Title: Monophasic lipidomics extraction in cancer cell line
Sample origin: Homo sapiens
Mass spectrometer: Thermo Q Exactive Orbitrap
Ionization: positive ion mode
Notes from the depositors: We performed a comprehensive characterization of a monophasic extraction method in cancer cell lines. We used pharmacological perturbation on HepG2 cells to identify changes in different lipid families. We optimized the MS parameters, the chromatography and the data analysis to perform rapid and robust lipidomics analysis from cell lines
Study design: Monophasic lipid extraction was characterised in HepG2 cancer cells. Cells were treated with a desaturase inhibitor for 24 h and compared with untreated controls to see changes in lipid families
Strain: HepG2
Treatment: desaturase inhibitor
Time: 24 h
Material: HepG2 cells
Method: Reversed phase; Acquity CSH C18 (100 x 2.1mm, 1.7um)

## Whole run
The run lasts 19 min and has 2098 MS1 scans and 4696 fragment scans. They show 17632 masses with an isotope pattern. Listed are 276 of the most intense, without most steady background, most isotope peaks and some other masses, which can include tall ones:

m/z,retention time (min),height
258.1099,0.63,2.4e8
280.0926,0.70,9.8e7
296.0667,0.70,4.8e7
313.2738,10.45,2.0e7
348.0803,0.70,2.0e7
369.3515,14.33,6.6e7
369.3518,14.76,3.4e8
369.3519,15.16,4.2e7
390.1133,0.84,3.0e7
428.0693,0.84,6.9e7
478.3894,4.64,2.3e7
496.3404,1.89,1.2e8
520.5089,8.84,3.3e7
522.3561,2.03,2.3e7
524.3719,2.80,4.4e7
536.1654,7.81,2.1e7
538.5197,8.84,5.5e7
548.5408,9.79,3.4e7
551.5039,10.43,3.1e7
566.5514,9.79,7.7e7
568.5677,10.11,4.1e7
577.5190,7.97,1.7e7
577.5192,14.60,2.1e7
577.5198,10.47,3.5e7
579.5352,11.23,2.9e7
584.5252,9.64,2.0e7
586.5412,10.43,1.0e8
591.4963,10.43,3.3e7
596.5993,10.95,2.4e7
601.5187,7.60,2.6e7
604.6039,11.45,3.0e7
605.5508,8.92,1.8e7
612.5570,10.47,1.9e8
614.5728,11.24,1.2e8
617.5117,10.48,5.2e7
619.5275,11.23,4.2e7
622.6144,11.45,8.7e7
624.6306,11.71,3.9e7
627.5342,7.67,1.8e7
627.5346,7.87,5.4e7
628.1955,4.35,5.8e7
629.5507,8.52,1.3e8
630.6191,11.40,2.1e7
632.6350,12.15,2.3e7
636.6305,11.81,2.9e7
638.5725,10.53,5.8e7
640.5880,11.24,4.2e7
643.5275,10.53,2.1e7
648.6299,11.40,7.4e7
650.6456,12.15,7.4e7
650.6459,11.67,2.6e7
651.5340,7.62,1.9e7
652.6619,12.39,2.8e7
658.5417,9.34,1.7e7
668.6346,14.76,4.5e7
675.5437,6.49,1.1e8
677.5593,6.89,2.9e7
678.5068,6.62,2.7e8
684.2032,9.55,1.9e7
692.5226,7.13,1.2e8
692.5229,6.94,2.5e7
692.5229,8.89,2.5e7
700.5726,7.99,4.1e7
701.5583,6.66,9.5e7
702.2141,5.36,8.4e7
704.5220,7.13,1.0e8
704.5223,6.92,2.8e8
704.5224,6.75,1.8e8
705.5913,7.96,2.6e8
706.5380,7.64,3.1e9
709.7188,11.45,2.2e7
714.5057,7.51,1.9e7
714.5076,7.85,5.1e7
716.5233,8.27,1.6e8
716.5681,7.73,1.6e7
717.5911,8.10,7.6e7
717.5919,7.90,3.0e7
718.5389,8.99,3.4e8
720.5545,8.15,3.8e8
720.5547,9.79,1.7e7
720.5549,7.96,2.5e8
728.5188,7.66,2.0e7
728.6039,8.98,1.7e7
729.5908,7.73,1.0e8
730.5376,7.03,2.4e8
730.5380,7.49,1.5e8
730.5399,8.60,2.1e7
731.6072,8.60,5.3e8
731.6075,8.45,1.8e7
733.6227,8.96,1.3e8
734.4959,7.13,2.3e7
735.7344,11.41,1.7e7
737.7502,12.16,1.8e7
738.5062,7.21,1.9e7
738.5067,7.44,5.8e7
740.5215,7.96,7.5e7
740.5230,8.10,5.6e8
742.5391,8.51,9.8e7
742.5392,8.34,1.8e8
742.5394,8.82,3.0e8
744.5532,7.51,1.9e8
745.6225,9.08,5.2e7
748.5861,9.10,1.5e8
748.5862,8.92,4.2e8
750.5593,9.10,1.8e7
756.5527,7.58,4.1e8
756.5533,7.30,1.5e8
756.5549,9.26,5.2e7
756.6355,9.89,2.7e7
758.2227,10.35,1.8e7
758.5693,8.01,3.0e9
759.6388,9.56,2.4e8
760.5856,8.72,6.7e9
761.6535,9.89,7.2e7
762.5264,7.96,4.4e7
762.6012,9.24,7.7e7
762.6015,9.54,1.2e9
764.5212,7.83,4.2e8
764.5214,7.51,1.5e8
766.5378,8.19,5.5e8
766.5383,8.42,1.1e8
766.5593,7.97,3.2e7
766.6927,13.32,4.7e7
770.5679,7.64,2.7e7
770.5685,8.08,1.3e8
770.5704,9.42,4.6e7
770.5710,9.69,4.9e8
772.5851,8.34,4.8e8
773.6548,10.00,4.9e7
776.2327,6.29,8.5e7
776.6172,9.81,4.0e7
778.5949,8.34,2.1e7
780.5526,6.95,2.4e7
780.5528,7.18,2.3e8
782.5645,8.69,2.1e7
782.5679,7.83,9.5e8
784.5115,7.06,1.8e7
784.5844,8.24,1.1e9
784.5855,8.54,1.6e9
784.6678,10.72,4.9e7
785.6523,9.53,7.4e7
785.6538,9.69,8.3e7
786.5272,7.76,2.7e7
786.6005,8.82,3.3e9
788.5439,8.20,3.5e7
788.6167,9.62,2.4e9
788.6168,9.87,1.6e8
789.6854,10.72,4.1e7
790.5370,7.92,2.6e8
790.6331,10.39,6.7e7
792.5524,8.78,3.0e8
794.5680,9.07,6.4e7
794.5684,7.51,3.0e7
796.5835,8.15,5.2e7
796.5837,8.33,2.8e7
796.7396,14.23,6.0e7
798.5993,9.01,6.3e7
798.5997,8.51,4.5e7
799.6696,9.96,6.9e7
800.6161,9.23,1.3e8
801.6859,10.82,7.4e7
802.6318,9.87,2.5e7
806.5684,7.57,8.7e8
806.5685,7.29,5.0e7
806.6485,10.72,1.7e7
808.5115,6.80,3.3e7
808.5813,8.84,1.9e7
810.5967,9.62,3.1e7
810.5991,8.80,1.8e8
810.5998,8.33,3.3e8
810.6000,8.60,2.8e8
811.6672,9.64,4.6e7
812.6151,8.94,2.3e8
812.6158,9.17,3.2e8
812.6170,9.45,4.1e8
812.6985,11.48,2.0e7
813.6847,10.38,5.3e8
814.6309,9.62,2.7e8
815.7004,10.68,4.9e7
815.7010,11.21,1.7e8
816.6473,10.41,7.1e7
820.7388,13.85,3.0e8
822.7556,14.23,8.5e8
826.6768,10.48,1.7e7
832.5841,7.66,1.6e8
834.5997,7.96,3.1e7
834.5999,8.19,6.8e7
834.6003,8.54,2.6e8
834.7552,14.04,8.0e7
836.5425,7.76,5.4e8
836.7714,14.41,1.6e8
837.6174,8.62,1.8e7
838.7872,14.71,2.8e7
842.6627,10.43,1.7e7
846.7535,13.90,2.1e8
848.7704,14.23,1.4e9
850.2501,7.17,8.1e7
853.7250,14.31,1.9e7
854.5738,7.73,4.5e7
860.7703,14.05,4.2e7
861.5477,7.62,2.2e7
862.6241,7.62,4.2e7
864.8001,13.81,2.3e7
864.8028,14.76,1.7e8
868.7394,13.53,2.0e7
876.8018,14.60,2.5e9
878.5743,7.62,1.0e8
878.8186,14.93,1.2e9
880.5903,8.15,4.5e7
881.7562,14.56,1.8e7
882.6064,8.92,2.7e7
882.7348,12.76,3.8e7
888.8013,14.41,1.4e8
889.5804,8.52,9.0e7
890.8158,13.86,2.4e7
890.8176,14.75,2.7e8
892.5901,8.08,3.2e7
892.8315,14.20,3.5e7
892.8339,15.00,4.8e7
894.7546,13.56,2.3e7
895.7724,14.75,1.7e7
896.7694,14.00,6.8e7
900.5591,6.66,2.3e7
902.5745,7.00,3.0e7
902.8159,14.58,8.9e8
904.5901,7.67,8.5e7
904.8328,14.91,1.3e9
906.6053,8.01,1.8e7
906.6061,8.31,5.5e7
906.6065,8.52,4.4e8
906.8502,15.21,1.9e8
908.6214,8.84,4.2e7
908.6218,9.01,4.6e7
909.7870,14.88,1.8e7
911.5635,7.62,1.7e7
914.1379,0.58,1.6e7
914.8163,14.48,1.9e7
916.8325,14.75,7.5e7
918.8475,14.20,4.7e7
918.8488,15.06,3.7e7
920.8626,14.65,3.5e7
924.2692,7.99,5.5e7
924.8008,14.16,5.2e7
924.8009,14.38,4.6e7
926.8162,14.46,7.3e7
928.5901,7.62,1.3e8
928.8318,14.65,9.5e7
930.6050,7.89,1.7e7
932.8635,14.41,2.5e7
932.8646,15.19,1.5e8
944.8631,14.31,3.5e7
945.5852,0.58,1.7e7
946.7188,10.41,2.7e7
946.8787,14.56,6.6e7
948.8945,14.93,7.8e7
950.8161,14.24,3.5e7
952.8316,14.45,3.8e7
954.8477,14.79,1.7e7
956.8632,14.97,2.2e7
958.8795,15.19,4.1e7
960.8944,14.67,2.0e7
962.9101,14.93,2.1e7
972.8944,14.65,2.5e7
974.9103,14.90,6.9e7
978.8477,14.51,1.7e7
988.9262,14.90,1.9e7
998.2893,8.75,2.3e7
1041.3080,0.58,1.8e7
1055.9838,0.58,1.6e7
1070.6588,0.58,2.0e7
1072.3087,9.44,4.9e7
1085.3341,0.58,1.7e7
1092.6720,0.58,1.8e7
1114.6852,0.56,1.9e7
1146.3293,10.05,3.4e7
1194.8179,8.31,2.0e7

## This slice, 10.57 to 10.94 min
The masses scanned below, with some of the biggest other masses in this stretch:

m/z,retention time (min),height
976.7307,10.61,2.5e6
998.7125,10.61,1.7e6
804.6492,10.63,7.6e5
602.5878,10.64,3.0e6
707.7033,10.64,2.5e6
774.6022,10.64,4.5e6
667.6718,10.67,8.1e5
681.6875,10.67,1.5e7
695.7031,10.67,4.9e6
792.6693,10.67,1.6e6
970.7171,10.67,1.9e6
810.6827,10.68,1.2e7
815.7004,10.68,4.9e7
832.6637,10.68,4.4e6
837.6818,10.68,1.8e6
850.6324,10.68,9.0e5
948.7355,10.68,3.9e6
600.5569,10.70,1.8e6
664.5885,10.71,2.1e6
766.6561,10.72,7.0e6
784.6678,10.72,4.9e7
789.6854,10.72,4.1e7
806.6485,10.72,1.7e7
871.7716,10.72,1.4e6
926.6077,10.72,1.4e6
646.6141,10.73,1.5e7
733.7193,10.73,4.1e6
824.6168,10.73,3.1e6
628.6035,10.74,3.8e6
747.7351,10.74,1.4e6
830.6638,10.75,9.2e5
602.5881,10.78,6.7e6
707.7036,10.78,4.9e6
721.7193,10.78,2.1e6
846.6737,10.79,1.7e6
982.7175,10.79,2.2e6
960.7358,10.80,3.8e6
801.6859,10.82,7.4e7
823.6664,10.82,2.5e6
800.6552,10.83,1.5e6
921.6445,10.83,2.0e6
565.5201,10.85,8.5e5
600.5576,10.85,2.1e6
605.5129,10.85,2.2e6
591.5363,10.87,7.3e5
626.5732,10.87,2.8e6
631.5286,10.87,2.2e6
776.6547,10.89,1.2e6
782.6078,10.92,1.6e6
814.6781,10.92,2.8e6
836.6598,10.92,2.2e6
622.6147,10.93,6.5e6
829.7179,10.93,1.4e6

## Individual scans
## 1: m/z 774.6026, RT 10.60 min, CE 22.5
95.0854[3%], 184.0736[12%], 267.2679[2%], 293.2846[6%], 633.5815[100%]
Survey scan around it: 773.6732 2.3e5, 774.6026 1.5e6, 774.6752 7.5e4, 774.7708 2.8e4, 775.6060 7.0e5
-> Composition C43H85NO8P+; not identified further. Estimated probability 0.96.
Annotated peaks: 633.5815: C41H77O4+; 293.2846: C20H37O+; 184.0736: C5H15NO4P+

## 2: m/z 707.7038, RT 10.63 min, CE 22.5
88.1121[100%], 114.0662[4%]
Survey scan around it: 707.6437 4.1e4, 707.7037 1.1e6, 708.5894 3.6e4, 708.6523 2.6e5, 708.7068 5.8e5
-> Fragments with one fitting formula: 88.1121 C5H14N+. Tentative formulas, best first: C45H91N2O3+, score 0.11.

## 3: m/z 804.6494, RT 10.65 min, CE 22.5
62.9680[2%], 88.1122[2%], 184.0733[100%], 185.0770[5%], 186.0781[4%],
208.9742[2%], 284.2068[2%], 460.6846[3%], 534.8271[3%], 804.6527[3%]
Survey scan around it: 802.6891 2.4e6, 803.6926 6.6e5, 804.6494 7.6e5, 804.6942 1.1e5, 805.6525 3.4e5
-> Fragments are those of a phosphatidylcholine. Mass fits PC 37:0, C45H90NO8P, as [M+H]+.
Annotated peaks: 804.6527: precursor; 184.0733: C5H15NO4P+

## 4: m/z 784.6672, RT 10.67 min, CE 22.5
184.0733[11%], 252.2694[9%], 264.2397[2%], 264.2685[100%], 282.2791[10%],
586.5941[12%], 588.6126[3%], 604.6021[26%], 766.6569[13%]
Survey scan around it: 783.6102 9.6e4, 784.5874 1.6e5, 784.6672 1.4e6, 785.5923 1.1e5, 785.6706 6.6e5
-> The fragments point to hexosylceramide: HexCer 18:1;O2/22:0, C46H89NO8, [M+H]+.
Annotated peaks: 766.6569: C46H88NO7+; 604.6021: C40H78NO2+; 586.5941: C40H76NO+; 282.2791: C18H36NO+; 264.2685: C18H34N+; 252.2694: C17H34N+

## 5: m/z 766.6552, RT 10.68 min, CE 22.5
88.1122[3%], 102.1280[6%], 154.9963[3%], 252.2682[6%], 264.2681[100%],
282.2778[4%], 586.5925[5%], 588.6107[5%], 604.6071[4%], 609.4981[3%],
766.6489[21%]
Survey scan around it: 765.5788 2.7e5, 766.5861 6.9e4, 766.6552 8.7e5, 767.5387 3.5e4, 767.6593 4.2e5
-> Elutes with scan 4, and together they fit one molecule, C46H89NO8, as [M+H]+ there and [M+H-H2O]+ here. So this ion is probably C46H88NO7+.
Annotated peaks: 766.6489: precursor; 588.6107: C40H78NO+; 586.5925: C40H76NO+; 282.2778: C18H36NO+; 264.2681: C18H34N+; 252.2682: C17H34N+; 102.1280: C6H16N+

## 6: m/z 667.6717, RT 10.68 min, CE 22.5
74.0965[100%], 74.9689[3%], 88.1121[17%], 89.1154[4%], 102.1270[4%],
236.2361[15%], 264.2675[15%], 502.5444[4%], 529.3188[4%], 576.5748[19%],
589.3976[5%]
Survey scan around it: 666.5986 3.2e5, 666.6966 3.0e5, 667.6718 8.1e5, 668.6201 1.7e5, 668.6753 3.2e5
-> Tentatively the lipid Cer 42:1;O2 (C42H83NO3, [M+NH4]+). Estimated probability 0.56.
Annotated peaks: 264.2675: C18H34N+; 236.2361: C16H30N+; 102.1270: C6H16N+; 88.1121: C5H14N+; 74.0965: C4H12N+

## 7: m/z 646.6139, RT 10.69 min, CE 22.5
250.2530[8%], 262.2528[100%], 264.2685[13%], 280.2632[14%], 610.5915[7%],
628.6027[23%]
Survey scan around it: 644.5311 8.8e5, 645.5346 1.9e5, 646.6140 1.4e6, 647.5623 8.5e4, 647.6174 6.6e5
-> Likely formula C42H79NO3 ([M+H]+, ion C42H80NO3+). Estimated probability 0.98. Likely class: Fatty Acyls.
Annotated peaks: 628.6027: C42H78NO2+; 610.5915: C42H76NO+; 280.2632: C18H34NO+; 264.2685: C18H34N+; 262.2528: C18H32N+; 250.2530: C17H32N+

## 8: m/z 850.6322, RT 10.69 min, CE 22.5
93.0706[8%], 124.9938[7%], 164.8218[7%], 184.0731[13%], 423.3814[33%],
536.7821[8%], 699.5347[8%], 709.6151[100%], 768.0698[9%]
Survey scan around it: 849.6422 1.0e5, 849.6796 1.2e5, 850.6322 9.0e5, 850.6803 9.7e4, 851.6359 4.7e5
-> Composition C49H89NO8P+; not identified further. Estimated probability 1.00.
Annotated peaks: 709.6151: C47H81O4+; 423.3814: C27H51O3+; 184.0731: C5H15NO4P+; 93.0706: C7H9+

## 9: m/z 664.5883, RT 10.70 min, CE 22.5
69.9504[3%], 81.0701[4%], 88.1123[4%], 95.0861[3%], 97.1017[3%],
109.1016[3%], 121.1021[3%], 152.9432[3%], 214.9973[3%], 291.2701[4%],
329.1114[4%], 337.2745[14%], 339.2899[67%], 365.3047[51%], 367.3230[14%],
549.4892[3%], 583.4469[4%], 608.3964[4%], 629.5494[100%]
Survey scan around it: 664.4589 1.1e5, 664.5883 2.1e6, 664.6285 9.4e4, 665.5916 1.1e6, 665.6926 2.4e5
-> The fragments point to diacylglycerol: DG 18:1_20:2, C41H74O5, [M+NH4]+.
Annotated peaks: 629.5494: C41H73O4+; 367.3230: C23H43O3+; 365.3047: C23H41O3+; 339.2899: C21H39O3+; 337.2745: C21H37O3+; 81.0701: C6H9+

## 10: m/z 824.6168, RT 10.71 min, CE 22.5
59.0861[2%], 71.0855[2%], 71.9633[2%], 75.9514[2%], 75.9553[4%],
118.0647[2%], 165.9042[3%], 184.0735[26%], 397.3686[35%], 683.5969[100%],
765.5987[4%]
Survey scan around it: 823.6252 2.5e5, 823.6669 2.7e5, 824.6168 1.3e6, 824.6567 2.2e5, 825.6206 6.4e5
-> Composition C47H87NO8P+; not identified further. Estimated probability 1.00. Likely class: Glycerophospholipids.
Annotated peaks: 683.5969: C45H79O4+; 397.3686: C25H49O3+; 184.0735: C5H15NO4P+

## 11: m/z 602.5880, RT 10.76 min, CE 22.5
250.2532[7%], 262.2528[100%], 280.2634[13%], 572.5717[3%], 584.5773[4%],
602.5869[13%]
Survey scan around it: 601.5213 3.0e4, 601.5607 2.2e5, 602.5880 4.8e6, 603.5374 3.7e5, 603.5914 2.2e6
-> Composition C40H76NO2+; not identified further. Estimated probability 1.00. Likely class: Fatty Acyls.
Annotated peaks: 602.5869: precursor; 584.5773: C40H74NO+; 280.2634: C18H34NO+; 262.2528: C18H32N+; 250.2532: C17H32N+

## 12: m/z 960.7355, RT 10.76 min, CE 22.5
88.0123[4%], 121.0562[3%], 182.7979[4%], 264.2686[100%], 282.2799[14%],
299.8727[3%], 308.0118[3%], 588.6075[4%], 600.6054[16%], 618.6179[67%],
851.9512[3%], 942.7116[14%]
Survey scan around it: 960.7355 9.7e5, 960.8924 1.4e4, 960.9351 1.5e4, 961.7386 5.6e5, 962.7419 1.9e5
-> Likely formula C53H101NO13 ([M+H]+, ion C53H102NO13+). Estimated probability 0.98. Likely class: Sphingolipids.
Annotated peaks: 618.6179: C41H80NO2+; 600.6054: C41H78NO+; 282.2799: C18H36NO+; 264.2686: C18H34N+

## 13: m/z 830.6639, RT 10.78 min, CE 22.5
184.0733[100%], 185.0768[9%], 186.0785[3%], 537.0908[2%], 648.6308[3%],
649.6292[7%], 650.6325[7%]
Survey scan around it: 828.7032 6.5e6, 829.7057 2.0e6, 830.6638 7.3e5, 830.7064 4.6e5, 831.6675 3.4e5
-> Level 3: PC 39:1 | C47H92NO8P | [M+H]+.
Annotated peaks: 649.6292: C46H81O+; 184.0733: C5H15NO4P+

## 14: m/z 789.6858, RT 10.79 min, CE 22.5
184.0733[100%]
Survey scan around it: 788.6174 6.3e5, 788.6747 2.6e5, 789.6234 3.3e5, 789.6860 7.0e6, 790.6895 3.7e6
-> Likely formula C45H93N2O6P ([M+H]+, ion C45H94N2O6P+). Estimated probability 0.92. Likely class: Sphingolipids.
Annotated peaks: 184.0733: C5H15NO4P+

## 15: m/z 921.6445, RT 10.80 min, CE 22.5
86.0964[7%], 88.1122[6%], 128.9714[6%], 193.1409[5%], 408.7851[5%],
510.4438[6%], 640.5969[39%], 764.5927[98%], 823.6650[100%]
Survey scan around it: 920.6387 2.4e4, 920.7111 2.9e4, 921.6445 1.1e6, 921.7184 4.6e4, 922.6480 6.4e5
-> Mass differences fit H3PO4 to 823.6650. Fragments with one fitting formula: 88.1122 C5H14N+, 86.0964 C5H12N+.

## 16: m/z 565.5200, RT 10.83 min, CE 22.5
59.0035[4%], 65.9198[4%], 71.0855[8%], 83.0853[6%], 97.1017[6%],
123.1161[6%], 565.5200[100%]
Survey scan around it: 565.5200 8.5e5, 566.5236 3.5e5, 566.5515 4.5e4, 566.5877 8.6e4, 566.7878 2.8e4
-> Ion formula probably C36H69O4+. Estimated probability 0.81.
Annotated peaks: 565.5200: precursor; 123.1161: C9H15+; 97.1017: C7H13+; 83.0853: C6H11+; 71.0855: C5H11+
Possible structures for C36H68O4 [M+H]+ (probability): hexadecyl (Z,12R)-12-acetyloxyoctadec-9-enoate, CCCCCCCCCCCCCCCCOC(=O)CCCCCCCC=CCC(CCCCCC)OC(C)=O: 16%; ethyl (E)-18-hexadecanoyloxyoctadec-9-enoate, CCCCCCCCCCCCCCCC(=O)OCCCCCCCCC=CCCCCCCCC(=O)OCC: 6%; other: 78%

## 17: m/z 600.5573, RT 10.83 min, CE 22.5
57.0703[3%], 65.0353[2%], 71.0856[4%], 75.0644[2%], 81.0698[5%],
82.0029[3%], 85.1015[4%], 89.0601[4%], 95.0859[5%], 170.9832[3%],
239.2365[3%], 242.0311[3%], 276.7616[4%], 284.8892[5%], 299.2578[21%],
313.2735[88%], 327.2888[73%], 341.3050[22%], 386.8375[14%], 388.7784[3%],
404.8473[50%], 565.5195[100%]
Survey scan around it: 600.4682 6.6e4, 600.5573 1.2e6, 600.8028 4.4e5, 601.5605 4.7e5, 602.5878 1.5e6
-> The fragments point to diacylglycerol: DG 16:0_17:0, C36H70O5, [M+NH4]+.
Annotated peaks: 565.5195: C36H69O4+; 341.3050: C21H41O3+; 327.2888: C20H39O3+; 313.2735: C19H37O3+; 299.2578: C18H35O3+; 95.0859: C7H11+; 85.1015: C6H13+; 81.0698: C6H9+

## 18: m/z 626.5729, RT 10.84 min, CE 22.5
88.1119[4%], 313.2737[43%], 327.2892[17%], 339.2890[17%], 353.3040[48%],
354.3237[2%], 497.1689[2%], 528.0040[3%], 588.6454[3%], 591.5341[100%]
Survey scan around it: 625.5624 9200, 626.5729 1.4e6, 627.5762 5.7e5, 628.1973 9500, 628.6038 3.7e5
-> diacylglycerol; DG 35:1; C38H72O5; [M+NH4]+.
Annotated peaks: 591.5341: C38H71O4+; 353.3040: C22H41O3+; 339.2890: C21H39O3+; 327.2892: C20H39O3+; 313.2737: C19H37O3+

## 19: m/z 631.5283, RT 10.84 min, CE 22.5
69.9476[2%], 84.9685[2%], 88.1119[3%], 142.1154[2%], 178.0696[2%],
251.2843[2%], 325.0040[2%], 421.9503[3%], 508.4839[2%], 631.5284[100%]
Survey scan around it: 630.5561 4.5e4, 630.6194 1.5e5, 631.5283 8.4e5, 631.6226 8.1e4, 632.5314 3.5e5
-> Elutes with scan 18, and together they fit one molecule, C38H72O5, as [M+NH4]+ there and [M+Na]+ here. So this ion is probably C38H72NaO5+.

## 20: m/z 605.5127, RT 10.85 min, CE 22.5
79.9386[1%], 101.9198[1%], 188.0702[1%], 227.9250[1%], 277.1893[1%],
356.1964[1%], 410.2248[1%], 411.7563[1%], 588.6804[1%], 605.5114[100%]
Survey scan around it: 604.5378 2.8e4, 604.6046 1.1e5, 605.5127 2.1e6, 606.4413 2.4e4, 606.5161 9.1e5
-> Appears at about the same time as scan 17, and the two masses fit one molecule, C36H70O5, as [M+NH4]+ there and [M+Na]+ here. The ion is then C36H70NaO5+.

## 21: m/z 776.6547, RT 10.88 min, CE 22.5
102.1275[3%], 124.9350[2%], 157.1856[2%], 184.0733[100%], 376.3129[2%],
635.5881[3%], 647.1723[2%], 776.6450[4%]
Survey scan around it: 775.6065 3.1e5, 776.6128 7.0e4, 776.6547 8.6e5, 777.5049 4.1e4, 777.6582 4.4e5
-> Level 3: PC O-36:0 | C44H90NO7P | [M+H]+. Only the total of carbons and double bonds is known.
Annotated peaks: 776.6450: precursor; 184.0733: C5H15NO4P+

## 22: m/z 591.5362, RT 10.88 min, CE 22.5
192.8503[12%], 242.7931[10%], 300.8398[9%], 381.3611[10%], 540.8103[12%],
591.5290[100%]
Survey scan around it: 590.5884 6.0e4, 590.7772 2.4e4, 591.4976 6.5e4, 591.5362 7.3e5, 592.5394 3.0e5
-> Reads as inorganic or metal-containing ion. Estimated probability 0.65.

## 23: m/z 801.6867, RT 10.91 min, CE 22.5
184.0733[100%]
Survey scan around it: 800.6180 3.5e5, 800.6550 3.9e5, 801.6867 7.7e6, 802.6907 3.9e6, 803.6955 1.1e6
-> Likely the lipid SM 41:1;O2 (C46H93N2O6P, [M+H]+). Estimated probability 0.82.
Annotated peaks: 184.0733: C5H15NO4P+

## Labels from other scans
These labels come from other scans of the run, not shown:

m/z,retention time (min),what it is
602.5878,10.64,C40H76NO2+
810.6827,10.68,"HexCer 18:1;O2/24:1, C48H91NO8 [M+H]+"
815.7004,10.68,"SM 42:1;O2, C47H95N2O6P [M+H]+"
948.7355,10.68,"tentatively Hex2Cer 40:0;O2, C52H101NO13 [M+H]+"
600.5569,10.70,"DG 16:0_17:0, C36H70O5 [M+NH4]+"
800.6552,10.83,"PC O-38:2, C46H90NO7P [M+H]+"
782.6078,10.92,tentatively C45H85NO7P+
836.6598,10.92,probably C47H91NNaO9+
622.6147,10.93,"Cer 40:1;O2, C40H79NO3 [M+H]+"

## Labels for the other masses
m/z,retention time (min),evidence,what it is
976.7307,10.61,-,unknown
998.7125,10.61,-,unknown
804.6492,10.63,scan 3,"PC 37:0, C45H90NO8P [M+H]+"
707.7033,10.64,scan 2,unknown
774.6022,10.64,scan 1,C43H85NO8P+
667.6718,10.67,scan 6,"tentatively Cer 42:1;O2, C42H83NO3 [M+NH4]+"
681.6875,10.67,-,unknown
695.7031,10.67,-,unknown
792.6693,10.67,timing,probably [M+H-H2O]+ of the molecule that gives 810.6827 (HexCer 18:1;O2/24:1)
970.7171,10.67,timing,probably [M+Na]+ of the molecule that gives 948.7355 (tentatively Hex2Cer 40:0;O2)
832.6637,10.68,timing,probably [M+Na]+ of the molecule that gives 810.6827 (HexCer 18:1;O2/24:1)
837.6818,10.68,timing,probably [M+Na]+ of the molecule that gives 815.7004 (SM 42:1;O2)
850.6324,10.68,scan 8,C49H89NO8P+
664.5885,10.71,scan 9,"DG 18:1_20:2, C41H74O5 [M+NH4]+"
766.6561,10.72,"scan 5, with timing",probably [M+H-H2O]+ of the molecule that gives 784.6678 (HexCer 18:1;O2/22:0)
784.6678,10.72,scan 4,"HexCer 18:1;O2/22:0, C46H89NO8 [M+H]+"
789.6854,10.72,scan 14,probably C45H93N2O6P [M+H]+
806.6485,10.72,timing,probably [M+Na]+ of the molecule that gives 784.6678 (HexCer 18:1;O2/22:0)
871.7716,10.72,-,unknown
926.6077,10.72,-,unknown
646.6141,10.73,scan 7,probably C42H79NO3 [M+H]+
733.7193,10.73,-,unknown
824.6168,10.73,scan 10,C47H87NO8P+
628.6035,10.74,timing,probably [M+H-H2O]+ of the molecule that gives 646.6141 (C42H79NO3)
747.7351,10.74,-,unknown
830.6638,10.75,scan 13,"PC 39:1, C47H92NO8P [M+H]+"
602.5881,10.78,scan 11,C40H76NO2+
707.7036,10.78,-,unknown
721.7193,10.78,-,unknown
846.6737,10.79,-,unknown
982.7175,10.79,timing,probably [M+Na]+ of the molecule that gives 960.7358 (C53H101NO13)
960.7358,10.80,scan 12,probably C53H101NO13 [M+H]+
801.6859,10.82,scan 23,"likely SM 41:1;O2, C46H93N2O6P [M+H]+"
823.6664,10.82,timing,probably [M+Na]+ of the molecule that gives 801.6859 (likely SM 41:1;O2)
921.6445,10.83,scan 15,unknown
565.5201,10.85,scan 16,tentatively C36H69O4+
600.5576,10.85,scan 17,"DG 16:0_17:0, C36H70O5 [M+NH4]+"
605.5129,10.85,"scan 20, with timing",probably [M+Na]+ of the molecule that gives 600.5576 (DG 16:0_17:0)
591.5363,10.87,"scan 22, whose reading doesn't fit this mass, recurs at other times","unknown (perhaps background, or a peak's tail)"
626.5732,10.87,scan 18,"DG 35:1, C38H72O5 [M+NH4]+"
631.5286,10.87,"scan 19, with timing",probably [M+Na]+ of the molecule that gives 626.5732 (DG 35:1)
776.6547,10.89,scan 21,"PC O-36:0, C44H90NO7P [M+H]+"
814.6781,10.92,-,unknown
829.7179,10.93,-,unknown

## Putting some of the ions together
- At 10.68 min, 2 masses probably come from one molecule, SM 42:1;O2 (C47H95N2O6P): 815.7004 [M+H]+ and 837.6818 [M+Na]+.
- At 10.68 min, 3 masses probably come from one molecule, HexCer 18:1;O2/24:1 (C48H91NO8): 810.6827 [M+H]+, 832.6637 [M+Na]+ and 792.6693 [M+H-H2O]+.
- At 10.68 min, 2 masses probably come from one molecule, tentatively Hex2Cer 40:0;O2 (C52H101NO13): 948.7355 [M+H]+ and 970.7171 [M+Na]+.
- At 10.72 min, 3 masses probably come from one molecule, HexCer 18:1;O2/22:0 (C46H89NO8): 784.6678 [M+H]+, 806.6485 [M+Na]+ and 766.6561 [M+H-H2O]+.
- At 10.73 min, 2 masses probably come from one molecule, C42H79NO3: 646.6141 [M+H]+ and 628.6035 [M+H-H2O]+.
- At 10.80 min, 2 masses probably come from one molecule, C53H101NO13: 960.7358 [M+H]+ and 982.7175 [M+Na]+.
- At 10.82 min, 2 masses probably come from one molecule, likely SM 41:1;O2 (C46H93N2O6P): 801.6859 [M+H]+ and 823.6664 [M+Na]+.
- At 10.85 min, 2 masses probably come from one molecule, DG 16:0_17:0 (C36H70O5): 600.5576 [M+NH4]+ and 605.5129 [M+Na]+.
- At 10.87 min, 2 masses probably come from one molecule, DG 35:1 (C38H72O5): 626.5732 [M+NH4]+ and 631.5286 [M+Na]+.